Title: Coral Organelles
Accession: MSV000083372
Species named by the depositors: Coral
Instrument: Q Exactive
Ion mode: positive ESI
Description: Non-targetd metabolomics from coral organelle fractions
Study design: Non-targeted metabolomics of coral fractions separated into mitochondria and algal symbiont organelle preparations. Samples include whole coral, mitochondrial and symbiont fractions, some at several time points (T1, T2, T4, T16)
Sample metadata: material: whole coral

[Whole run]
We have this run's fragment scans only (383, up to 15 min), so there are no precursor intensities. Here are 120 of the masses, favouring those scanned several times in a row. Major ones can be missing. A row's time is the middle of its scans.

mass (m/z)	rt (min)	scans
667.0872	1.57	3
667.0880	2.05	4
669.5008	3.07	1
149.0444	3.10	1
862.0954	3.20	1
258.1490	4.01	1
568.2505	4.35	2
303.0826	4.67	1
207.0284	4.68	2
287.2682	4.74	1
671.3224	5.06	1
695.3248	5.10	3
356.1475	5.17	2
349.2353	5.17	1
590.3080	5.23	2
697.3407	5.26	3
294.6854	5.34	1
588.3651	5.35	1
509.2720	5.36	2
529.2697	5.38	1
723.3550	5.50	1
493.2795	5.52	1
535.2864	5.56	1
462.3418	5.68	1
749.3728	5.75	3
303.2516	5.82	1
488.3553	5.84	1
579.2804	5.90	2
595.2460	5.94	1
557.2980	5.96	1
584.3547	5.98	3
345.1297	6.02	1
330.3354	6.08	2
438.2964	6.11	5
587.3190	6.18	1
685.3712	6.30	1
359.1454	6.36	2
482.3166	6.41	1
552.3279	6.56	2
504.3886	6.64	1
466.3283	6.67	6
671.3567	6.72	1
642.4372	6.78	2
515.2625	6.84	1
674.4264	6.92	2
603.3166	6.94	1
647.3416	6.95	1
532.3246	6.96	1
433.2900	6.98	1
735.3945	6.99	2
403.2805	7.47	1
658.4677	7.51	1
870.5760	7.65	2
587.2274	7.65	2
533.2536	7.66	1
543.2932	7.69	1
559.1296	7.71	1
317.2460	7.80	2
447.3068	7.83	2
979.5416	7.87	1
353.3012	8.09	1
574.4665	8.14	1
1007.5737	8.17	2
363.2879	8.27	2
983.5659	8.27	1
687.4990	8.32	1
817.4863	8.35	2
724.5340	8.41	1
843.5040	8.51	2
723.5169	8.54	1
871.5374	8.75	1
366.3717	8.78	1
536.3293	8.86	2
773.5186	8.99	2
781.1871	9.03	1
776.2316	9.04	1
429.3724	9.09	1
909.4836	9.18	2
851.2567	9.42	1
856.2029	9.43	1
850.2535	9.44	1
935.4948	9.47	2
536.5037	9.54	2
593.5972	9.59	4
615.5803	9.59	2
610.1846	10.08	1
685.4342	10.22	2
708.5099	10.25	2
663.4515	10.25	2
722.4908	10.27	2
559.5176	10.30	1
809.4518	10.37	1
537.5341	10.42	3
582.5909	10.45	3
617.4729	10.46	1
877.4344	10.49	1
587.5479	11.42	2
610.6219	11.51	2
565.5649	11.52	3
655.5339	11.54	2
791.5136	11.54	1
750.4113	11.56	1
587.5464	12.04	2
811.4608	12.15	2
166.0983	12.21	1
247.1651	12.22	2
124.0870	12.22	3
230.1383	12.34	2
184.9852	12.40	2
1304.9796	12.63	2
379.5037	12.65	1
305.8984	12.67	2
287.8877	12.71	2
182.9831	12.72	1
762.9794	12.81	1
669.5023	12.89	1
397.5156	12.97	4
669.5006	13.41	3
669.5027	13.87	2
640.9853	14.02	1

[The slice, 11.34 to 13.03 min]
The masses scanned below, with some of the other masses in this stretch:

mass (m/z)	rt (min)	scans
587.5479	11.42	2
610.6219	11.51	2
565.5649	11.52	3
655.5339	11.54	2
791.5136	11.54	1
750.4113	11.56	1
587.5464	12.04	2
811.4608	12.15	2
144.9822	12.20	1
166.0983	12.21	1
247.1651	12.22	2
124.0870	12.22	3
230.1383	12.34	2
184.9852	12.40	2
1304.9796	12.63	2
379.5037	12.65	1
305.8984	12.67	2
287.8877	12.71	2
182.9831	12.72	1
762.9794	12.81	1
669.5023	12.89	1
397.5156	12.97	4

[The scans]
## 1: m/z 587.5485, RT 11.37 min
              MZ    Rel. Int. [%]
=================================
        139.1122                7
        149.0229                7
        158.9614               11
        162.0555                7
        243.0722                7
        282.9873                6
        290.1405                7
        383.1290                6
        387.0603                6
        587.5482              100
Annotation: Ion formula probably C36H72N2NaO2+. This ion alone may not settle the call.

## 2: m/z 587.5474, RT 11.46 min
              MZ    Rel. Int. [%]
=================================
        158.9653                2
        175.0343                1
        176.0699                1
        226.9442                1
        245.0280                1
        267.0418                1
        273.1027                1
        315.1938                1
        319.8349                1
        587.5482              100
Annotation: Ion formula probably C36H72N2NaO2+. This ion alone may not settle the call.

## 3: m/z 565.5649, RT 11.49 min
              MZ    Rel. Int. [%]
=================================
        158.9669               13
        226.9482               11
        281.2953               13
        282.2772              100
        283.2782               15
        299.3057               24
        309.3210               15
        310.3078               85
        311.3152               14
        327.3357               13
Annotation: Ion formula probably C36H73N2O2+. This scan alone may not settle the call.

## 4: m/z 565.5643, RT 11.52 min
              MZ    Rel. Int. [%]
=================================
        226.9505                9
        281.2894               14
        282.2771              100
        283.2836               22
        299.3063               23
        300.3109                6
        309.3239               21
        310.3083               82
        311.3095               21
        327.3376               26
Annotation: Composition C36H73N2O2+; not identified further. This scan alone may not settle the call.

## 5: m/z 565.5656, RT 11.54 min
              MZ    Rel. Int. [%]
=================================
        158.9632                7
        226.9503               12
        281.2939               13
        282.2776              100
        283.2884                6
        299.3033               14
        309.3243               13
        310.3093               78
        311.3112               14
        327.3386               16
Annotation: Composition C36H73N2O2+; not identified further. This scan alone may not settle the call.

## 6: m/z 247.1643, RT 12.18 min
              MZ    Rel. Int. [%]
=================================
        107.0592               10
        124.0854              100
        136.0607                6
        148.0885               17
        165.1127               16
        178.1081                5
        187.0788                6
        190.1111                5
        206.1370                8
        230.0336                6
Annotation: Ion formula probably C11H23N2O4+. This scan alone may not settle the call.

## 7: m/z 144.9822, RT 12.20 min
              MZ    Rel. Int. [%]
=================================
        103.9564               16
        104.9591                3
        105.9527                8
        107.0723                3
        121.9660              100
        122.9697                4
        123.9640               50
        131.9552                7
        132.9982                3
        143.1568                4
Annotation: Reads as inorganic or metal-containing ion.

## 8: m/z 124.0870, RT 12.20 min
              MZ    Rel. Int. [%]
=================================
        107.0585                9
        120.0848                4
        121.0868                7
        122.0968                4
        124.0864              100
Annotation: Ion C6H10N3+, likely [M+H]+ of C6H9N3; structure open.

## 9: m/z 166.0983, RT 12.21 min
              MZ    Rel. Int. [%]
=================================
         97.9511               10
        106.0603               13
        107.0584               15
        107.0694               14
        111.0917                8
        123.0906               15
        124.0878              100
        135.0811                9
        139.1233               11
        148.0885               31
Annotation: Ion formula probably C8H12N3O+.
Peak formulas, by exact mass: m/z 111.0917 C6H11N2+ (loss of C2HNO); m/z 124.0878 C6H10N3+ (loss of C2H2O)
Candidates for C8H11N3O [M+H]+, with the chance of each: N-(4,6-dimethylpyrimidin-2-yl)acetamide, CC(=O)Nc1nc(C)cc(C)n1 (19%); something else (81%)

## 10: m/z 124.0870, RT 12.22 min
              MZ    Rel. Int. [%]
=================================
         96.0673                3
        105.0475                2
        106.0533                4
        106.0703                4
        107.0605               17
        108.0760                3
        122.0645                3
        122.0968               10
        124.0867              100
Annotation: Ion C6H10N3+, likely [M+H]+ of C6H9N3; structure open.

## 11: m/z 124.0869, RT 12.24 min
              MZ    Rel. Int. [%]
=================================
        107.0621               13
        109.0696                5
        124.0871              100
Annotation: Composition C6H10N3+; not identified further. This scan alone may not settle the call.

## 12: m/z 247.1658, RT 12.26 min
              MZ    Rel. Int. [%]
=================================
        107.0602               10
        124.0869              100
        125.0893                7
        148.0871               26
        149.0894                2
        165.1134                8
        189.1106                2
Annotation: Ion formula probably C12H19N6+.
Peak formulas, by exact mass: m/z 107.0602 C6H7N2+; m/z 124.0869 C6H10N3+; m/z 148.0871 C8H10N3+ (loss of C4H9N3); m/z 165.1134 C8H13N4+ (loss of C4H6N2)

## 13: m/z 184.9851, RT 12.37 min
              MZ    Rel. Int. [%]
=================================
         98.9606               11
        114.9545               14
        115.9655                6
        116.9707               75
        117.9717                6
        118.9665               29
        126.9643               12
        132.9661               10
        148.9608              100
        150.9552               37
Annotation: Reads as inorganic or metal-containing ion.

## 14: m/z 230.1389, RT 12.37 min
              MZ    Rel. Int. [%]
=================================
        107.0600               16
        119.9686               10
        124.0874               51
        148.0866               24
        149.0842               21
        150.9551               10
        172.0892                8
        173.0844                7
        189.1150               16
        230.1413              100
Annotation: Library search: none. No formula scored well. By mass alone: 148.0866 C8H10N3+, 107.0600 C6H7N2+.

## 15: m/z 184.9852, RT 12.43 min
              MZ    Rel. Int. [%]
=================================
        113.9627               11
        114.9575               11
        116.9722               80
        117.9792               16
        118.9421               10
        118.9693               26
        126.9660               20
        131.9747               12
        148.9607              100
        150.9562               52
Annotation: Reads as inorganic or metal-containing ion.

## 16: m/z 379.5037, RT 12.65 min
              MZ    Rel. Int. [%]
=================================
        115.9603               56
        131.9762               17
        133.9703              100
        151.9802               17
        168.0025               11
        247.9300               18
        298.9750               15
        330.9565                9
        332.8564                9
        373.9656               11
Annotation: Reads as inorganic or metal-containing ion.

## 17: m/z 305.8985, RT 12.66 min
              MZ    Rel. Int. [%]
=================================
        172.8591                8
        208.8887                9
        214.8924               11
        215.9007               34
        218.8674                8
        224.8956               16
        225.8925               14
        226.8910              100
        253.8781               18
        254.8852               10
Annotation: Reads as inorganic or metal-containing ion.

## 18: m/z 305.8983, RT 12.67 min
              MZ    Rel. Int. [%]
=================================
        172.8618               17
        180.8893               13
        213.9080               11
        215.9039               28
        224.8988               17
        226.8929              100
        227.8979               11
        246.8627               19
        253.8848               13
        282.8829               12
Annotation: Reads as inorganic or metal-containing ion.

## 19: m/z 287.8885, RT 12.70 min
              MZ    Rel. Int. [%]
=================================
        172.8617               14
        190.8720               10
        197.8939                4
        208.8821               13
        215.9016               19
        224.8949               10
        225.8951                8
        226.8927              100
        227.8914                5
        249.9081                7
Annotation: Reads as inorganic or metal-containing ion.

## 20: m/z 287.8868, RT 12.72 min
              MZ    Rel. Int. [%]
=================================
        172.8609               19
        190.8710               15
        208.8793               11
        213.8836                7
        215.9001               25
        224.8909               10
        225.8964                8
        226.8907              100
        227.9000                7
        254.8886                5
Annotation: Reads as inorganic or metal-containing ion.

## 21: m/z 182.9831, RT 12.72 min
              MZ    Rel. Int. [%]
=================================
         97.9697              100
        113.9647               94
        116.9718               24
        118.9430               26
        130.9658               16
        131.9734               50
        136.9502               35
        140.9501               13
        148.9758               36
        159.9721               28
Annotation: Reads as inorganic or metal-containing ion.

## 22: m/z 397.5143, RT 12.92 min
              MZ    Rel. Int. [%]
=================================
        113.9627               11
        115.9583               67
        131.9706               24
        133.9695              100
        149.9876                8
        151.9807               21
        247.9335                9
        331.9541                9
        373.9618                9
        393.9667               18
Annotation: Reads as inorganic or metal-containing ion.

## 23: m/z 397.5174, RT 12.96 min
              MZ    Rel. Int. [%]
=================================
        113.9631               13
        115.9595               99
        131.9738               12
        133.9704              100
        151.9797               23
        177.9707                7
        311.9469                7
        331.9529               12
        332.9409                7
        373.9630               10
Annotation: Reads as inorganic or metal-containing ion.

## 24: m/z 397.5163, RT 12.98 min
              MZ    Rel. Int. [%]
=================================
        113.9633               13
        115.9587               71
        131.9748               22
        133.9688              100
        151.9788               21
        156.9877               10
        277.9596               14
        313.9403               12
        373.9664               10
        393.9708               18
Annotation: Reads as inorganic or metal-containing ion.

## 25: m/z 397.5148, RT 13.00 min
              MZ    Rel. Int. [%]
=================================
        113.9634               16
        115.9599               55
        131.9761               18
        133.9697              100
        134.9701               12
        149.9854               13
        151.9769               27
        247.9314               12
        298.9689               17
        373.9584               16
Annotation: Reads as inorganic or metal-containing ion.

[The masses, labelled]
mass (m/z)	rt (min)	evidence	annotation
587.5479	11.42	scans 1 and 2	tentatively C36H72N2NaO2+
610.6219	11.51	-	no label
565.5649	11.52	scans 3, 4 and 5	tentatively C36H73N2O2+
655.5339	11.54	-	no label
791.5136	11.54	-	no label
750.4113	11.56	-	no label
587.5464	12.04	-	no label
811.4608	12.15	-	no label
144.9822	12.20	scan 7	probably an inorganic or metal-containing ion
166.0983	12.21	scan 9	tentatively C8H12N3O+
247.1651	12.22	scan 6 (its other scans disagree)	tentatively C11H23N2O4+
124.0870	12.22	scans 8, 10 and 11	probably C6H9N3 [M+H]+
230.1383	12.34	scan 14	no label
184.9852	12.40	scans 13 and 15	probably an inorganic or metal-containing ion
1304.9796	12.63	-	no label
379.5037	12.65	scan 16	probably an inorganic or metal-containing ion
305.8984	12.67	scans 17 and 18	probably an inorganic or metal-containing ion
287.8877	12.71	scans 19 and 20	probably an inorganic or metal-containing ion
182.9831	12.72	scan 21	probably an inorganic or metal-containing ion
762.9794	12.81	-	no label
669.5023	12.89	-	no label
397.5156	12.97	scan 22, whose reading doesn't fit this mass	no label